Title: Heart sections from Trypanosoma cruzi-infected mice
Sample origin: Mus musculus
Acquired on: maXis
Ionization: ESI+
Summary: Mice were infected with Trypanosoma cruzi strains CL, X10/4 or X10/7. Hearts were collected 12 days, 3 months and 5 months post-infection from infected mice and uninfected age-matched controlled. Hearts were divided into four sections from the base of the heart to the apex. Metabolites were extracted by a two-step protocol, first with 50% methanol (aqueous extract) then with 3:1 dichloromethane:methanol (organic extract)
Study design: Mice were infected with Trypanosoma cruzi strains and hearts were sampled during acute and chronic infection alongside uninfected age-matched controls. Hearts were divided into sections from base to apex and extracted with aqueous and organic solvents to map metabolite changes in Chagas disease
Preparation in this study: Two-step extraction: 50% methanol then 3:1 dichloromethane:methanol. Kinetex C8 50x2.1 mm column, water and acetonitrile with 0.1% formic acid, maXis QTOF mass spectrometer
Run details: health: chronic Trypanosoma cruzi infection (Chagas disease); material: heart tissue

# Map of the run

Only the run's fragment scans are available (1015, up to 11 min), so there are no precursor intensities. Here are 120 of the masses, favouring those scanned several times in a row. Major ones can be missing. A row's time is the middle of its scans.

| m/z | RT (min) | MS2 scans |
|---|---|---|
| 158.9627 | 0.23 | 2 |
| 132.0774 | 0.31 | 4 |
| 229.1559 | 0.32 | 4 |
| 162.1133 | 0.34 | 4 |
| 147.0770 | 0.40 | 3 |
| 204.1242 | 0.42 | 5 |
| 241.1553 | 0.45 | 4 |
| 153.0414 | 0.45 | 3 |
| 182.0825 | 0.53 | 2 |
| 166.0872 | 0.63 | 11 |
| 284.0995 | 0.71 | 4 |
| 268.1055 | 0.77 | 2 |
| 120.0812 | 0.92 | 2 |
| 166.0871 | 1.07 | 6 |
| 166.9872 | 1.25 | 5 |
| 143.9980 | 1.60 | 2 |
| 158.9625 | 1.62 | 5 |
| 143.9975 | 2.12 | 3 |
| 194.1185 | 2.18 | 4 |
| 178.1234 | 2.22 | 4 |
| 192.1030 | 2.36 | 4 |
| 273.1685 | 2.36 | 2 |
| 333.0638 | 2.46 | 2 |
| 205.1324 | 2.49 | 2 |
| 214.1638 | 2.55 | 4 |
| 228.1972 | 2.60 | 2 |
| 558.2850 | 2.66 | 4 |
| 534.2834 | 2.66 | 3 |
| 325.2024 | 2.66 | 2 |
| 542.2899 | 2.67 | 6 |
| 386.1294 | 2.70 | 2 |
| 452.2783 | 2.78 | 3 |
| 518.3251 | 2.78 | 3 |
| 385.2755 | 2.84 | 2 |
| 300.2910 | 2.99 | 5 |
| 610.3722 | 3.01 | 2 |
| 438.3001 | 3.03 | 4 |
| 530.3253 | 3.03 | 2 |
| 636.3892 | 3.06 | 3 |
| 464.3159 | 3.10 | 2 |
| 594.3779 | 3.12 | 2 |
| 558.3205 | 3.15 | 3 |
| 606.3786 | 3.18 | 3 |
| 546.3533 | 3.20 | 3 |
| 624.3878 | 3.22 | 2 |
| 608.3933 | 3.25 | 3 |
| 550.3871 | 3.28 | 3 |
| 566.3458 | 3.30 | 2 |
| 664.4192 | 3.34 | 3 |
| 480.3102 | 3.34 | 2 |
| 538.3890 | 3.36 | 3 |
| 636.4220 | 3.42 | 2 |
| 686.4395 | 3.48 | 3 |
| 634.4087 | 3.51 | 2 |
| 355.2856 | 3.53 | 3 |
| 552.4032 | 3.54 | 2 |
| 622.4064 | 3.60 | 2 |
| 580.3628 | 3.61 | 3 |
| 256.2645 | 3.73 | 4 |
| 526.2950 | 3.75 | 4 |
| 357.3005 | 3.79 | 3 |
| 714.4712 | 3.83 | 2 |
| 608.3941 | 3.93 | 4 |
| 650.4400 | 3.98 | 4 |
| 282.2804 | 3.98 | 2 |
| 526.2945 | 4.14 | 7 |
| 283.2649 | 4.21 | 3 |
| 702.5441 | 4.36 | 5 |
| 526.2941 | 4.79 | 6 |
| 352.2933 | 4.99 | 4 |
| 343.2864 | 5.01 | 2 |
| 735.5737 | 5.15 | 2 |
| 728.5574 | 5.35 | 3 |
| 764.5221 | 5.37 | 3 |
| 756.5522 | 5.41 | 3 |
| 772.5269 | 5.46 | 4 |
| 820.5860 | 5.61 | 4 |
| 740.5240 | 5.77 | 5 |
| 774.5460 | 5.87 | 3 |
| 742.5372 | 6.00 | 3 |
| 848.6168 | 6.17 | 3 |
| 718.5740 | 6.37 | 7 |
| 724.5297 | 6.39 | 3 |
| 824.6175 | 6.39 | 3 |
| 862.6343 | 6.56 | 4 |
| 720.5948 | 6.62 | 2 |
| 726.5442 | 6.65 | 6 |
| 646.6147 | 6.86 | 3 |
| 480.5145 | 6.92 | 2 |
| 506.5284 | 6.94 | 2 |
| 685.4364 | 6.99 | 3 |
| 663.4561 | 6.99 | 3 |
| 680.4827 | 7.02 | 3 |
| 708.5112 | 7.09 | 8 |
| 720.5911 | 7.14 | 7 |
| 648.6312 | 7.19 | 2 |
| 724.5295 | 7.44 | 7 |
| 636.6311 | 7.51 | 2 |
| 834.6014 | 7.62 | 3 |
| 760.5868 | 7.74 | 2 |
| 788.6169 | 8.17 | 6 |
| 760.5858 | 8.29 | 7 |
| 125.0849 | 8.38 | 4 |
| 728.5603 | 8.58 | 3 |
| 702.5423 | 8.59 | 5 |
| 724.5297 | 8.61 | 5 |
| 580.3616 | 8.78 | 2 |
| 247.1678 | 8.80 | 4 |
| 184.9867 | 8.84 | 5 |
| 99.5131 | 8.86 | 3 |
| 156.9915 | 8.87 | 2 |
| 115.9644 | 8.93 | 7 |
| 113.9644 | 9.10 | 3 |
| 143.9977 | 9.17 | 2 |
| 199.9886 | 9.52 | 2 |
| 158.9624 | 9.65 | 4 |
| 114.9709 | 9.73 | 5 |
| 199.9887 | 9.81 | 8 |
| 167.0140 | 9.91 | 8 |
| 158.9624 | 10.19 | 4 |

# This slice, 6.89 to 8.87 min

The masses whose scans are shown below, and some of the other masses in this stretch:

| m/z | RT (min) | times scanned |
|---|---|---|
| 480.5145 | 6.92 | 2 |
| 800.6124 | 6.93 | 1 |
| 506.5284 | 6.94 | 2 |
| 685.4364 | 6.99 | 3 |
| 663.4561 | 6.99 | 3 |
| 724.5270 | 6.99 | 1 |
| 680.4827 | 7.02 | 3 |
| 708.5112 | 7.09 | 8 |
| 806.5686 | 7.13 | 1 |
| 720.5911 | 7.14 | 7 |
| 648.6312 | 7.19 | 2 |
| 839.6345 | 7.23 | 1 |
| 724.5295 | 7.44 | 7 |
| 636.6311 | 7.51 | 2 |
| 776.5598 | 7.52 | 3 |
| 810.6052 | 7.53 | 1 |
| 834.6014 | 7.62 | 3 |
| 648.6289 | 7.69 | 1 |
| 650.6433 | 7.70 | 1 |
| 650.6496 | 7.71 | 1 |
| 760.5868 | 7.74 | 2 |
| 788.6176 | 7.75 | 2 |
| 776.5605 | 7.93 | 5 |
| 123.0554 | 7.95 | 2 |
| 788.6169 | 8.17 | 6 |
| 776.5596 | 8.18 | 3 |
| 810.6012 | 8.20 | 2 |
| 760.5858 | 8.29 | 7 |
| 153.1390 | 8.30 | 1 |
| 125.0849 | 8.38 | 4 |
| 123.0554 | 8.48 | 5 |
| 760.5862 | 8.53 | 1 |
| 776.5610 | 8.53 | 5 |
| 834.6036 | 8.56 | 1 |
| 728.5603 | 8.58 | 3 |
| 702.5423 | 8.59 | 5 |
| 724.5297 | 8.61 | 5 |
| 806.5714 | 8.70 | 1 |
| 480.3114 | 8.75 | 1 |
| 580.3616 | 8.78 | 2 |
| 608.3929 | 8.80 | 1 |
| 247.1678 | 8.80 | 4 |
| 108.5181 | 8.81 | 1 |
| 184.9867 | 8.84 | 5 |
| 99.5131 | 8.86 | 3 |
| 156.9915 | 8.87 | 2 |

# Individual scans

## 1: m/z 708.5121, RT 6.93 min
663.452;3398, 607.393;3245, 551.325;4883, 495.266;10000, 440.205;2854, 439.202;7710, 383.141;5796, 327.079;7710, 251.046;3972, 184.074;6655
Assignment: Neutral losses: C2H7N to 663.452.

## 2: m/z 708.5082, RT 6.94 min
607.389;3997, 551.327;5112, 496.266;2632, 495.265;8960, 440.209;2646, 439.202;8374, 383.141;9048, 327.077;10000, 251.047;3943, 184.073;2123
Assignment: Unknown.

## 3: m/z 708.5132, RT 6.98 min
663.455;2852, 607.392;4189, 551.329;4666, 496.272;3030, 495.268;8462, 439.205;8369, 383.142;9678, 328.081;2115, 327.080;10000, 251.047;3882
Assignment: Neutral losses: C2H7N to 663.455.

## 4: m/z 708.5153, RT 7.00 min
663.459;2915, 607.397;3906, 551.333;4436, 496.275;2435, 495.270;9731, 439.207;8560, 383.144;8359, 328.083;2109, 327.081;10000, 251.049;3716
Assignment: Neutral losses: C2H7N to 663.459.

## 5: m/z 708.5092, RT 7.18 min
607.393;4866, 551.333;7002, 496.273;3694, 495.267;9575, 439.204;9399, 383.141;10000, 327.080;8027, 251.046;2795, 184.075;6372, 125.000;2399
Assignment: Unknown.

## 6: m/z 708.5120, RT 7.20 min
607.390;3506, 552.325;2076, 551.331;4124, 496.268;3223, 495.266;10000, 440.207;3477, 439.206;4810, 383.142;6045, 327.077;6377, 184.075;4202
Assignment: Unknown.

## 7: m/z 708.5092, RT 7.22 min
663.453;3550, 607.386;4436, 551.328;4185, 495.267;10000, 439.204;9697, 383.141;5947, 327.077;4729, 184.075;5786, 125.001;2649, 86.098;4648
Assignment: Neutral losses: C2H7N to 663.453. By mass alone: 86.098 C5H12N+.

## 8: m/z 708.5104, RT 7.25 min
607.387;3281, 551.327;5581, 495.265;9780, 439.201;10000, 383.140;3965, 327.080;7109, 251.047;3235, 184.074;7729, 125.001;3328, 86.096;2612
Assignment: By mass alone: 86.096 C5H12N+.

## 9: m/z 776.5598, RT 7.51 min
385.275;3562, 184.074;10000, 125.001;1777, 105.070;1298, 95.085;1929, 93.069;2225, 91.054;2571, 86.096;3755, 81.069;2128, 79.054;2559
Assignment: Best ion formula, uncertain: C45H79NO7P+. (p = 0.85). Likely class: Glycerophospholipids.
Peak assignments:
- 79.054 C6H7+
- 81.069 C6H9+
- 86.096 C5H12N+
- 91.054 C7H7+
- 93.069 C7H9+
- 95.085 C7H11+
- 105.070 C8H9+

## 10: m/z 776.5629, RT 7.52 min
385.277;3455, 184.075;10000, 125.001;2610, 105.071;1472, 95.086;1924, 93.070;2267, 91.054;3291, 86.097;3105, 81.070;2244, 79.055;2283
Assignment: Best ion formula, uncertain: C45H79NO7P+. (p = 0.85). Likely class: Glycerophospholipids.
Peak assignments:
- 79.055 C6H7+
- 81.070 C6H9+
- 86.097 C5H12N+
- 91.054 C7H7+
- 93.070 C7H9+
- 95.086 C7H11+
- 105.071 C8H9+

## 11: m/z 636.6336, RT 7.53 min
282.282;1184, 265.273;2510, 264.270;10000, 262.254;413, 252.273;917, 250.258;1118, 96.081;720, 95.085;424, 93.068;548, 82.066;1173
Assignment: Tentatively the lipid Cer 41:1;O2 (C41H81NO3, [M+H]+). This scan alone may not settle the call. (p = 0.68).
Peak assignments:
- 82.066 C5H8N+
- 95.085 C7H11+
- 96.081 C6H10N+
- 262.254 C18H32N+
- 264.270 C18H34N+

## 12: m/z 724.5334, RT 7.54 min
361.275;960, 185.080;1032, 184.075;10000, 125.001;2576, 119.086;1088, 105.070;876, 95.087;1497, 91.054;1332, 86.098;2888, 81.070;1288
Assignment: Best ion formula, uncertain: C41H75NO7P+.
Peak assignments:
- 81.070 C6H9+
- 86.098 C5H12N+
- 91.054 C7H7+
- 95.087 C7H11+
- 105.070 C8H9+
- 119.086 C9H11+
- 361.275 C23H37O3+

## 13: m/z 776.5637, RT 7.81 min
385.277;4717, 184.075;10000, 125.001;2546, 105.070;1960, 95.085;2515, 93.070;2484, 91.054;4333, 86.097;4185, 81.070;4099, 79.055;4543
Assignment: Best ion formula, uncertain: C45H79NO7P+. (p = 0.85). Likely class: Glycerophospholipids.
Peak assignments:
- 79.055 C6H7+
- 81.070 C6H9+
- 86.097 C5H12N+
- 91.054 C7H7+
- 93.070 C7H9+
- 95.085 C7H11+
- 105.070 C8H9+

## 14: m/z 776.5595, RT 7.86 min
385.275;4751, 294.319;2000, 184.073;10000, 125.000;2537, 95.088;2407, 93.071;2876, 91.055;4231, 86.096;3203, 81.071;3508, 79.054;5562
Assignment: Best ion formula, uncertain: C45H79NO7P+. (p = 0.85). Likely class: Glycerophospholipids.
Peak assignments:
- 79.054 C6H7+
- 81.071 C6H9+
- 86.096 C5H12N+
- 91.055 C7H7+
- 93.071 C7H9+

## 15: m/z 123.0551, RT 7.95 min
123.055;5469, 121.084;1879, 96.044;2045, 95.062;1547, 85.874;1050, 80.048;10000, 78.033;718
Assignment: Composition C6H7N2O+; not identified further. This scan alone may not settle the call.

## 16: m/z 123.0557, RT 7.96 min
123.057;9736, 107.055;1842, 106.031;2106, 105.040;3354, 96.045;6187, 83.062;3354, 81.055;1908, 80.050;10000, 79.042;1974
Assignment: Formula candidates: C6H7N2O+, score 0.96. The first would be C6H6N2O as [M+H]+. Assuming C6H7N2O+: assigned ions: 96.045 C5H6NO+, 80.050 C5H6N+. Neutral losses: HCN to 96.045, HNCO to 80.050.

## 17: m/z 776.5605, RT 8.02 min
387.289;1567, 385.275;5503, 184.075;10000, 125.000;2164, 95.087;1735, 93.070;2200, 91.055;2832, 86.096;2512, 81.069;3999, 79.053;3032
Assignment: Best ion formula, uncertain: C45H79NO7P+. (p = 0.85). Likely class: Glycerophospholipids.
Peak assignments:
- 79.053 C6H7+
- 81.069 C6H9+
- 86.096 C5H12N+
- 91.055 C7H7+
- 93.070 C7H9+
- 95.087 C7H11+
- 387.289 C25H39O3+

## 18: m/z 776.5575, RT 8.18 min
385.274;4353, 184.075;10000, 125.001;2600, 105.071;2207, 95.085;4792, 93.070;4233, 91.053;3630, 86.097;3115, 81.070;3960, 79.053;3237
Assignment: Best ion formula, uncertain: C45H79NO7P+. (p = 0.85). Likely class: Glycerophospholipids.
Peak assignments:
- 79.053 C6H7+
- 81.070 C6H9+
- 86.097 C5H12N+
- 91.053 C7H7+
- 93.070 C7H9+
- 95.085 C7H11+
- 105.071 C8H9+

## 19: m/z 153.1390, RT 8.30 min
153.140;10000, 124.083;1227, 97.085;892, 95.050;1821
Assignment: Best ion formula, uncertain: C9H17N2+. This scan alone may not settle the call.

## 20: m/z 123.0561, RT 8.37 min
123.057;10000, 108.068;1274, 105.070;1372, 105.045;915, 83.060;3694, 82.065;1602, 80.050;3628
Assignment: Tentatively Nicotinamide, NC(=O)c1cccnc1 (C6H6N2O, [M+H]+). (p = 0.65).
Possible structures for C6H6N2O [M+H]+ (probability):
- Nicotinamide, NC(=O)c1cccnc1 (65%)
- not listed (35%)
Peak assignments:
- 80.050 C5H6N+ (HNCO lost)
- 105.045 C6H5N2+ (H2O lost)
- 123.057 C6H7N2O+ precursor

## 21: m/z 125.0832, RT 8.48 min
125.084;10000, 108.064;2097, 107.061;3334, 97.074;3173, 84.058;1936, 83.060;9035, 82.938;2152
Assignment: Best ion formula, uncertain: C5H9N4+. This scan alone may not settle the call.

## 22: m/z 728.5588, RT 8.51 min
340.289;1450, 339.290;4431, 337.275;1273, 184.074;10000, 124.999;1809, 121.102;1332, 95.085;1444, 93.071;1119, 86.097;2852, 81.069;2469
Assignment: Best ion formula, uncertain: C41H79NO7P+. (p = 0.88). Likely class: Glycerophospholipids.
Peak assignments:
- 81.069 C6H9+
- 86.097 C5H12N+
- 93.071 C7H9+
- 95.085 C7H11+
- 121.102 C9H13+
- 337.275 C21H37O3+
- 339.290 C21H39O3+

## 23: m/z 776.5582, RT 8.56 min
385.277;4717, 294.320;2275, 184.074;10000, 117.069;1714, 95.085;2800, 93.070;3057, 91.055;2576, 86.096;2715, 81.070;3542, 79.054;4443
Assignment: Best ion formula, uncertain: C45H79NO7P+. (p = 0.85). Likely class: Glycerophospholipids.
Peak assignments:
- 79.054 C6H7+
- 81.070 C6H9+
- 86.096 C5H12N+
- 91.055 C7H7+
- 93.070 C7H9+
- 95.085 C7H11+
- 117.069 C9H9+

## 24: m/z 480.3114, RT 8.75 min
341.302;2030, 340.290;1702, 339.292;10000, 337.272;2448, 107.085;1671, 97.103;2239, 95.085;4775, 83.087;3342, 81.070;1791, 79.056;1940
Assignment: Best ion formula, uncertain: C23H47NO7P+. (p = 0.58). Likely class: Glycerophospholipids.
Peak assignments:
- 79.056 C6H7+
- 81.070 C6H9+
- 95.085 C7H11+
- 107.085 C8H11+
- 337.272 C21H37O3+
- 339.292 C21H39O3+ (C2H8NO4P lost)
- 341.302 C21H41O3+ (C2H6NO4P lost)

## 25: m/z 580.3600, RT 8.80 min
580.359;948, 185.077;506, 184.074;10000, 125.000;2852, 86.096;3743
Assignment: C28H55NO9P+; most likely C28H54NO9P as [M+H]+. No structure assigned. (p = 0.80). Likely class: Glycerophospholipids. This scan alone may not settle the call.
Peak assignments:
- 86.096 C5H12N+
- 580.359 C28H55NO9P+ precursor

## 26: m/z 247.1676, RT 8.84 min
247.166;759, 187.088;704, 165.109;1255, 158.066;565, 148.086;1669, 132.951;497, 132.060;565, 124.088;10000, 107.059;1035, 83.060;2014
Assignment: Composition C12H19N6+; not identified further. This scan alone may not settle the call. (p = 0.96).
Peak assignments:
- 83.060 C4H7N2+ (C8H12N4 lost)
- 107.059 C6H7N2+ (C6H12N4 lost)
- 124.088 C6H10N3+ (C6H9N3 lost)
- 148.086 C8H10N3+ (C4H9N3 lost)
- 247.166 C12H19N6+ precursor

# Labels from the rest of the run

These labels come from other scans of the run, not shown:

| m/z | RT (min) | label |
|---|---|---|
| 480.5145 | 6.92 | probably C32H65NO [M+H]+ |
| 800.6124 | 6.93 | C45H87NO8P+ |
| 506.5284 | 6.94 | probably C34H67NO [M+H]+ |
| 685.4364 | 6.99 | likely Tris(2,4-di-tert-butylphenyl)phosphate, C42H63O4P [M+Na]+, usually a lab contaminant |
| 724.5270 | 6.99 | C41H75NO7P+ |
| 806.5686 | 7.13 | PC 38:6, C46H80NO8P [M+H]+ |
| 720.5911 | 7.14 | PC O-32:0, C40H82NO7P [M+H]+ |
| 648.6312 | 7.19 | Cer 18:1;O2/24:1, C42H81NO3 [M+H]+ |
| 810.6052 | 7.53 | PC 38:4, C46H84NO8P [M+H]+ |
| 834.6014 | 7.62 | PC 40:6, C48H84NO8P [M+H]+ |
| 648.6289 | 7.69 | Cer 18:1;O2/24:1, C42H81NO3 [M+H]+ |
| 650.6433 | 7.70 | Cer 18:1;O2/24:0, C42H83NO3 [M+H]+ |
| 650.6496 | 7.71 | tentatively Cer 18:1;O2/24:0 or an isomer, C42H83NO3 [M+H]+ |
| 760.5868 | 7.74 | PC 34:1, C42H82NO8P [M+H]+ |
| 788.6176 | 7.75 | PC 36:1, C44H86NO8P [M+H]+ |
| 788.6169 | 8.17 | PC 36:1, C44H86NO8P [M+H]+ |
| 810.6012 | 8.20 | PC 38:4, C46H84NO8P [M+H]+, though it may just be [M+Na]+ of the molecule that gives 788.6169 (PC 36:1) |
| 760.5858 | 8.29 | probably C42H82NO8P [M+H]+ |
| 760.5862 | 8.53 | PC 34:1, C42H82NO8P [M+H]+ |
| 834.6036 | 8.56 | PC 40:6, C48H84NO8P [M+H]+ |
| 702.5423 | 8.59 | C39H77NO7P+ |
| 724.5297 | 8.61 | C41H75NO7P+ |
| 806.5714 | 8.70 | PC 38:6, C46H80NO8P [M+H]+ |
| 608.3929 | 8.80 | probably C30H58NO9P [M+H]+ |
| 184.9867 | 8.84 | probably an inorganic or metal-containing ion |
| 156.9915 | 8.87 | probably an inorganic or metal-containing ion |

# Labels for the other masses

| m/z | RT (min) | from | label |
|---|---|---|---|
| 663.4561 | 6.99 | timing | probably [M+H]+ of the molecule that gives 685.4364 (likely Tris(2,4-di-tert-butylphenyl)phosphate), usually a lab contaminant |
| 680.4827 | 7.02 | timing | probably [M+NH4]+ of the molecule that gives 685.4364 (likely Tris(2,4-di-tert-butylphenyl)phosphate), usually a lab contaminant |
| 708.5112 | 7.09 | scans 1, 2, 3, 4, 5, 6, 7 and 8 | no label |
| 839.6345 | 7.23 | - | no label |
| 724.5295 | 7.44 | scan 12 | tentatively C41H75NO7P+ |
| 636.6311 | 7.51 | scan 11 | tentatively Cer 41:1;O2, C41H81NO3 [M+H]+ |
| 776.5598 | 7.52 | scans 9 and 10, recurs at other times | tentatively C45H79NO7P+ (perhaps background, or a peak's tail) |
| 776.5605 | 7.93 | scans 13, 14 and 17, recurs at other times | tentatively C45H79NO7P+ (perhaps background, or a peak's tail) |
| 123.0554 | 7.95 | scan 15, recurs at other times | probably C6H7N2O+ (perhaps background, or a peak's tail) |
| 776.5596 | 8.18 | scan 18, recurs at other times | tentatively C45H79NO7P+ (perhaps background, or a peak's tail) |
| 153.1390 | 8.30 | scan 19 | tentatively C9H17N2+ |
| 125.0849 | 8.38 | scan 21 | tentatively C5H9N4+ |
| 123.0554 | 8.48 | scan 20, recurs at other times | tentatively Nicotinamide, C6H6N2O [M+H]+ (perhaps background, or a peak's tail) |
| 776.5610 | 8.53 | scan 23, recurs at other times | tentatively C45H79NO7P+ (perhaps background, or a peak's tail) |
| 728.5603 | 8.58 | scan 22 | tentatively C41H79NO7P+ |
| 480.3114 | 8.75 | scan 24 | tentatively C23H47NO7P+ |
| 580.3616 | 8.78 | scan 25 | probably C28H54NO9P [M+H]+ |
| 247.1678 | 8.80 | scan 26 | probably C12H19N6+ |
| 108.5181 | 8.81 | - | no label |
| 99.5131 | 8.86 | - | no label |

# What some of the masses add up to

- At 6.99 min, 3 masses probably come from one molecule, likely Tris(2,4-di-tert-butylphenyl)phosphate (C42H63O4P), usually a lab contaminant: 685.4364 [M+Na]+, 663.4561 [M+H]+ and 680.4827 [M+NH4]+.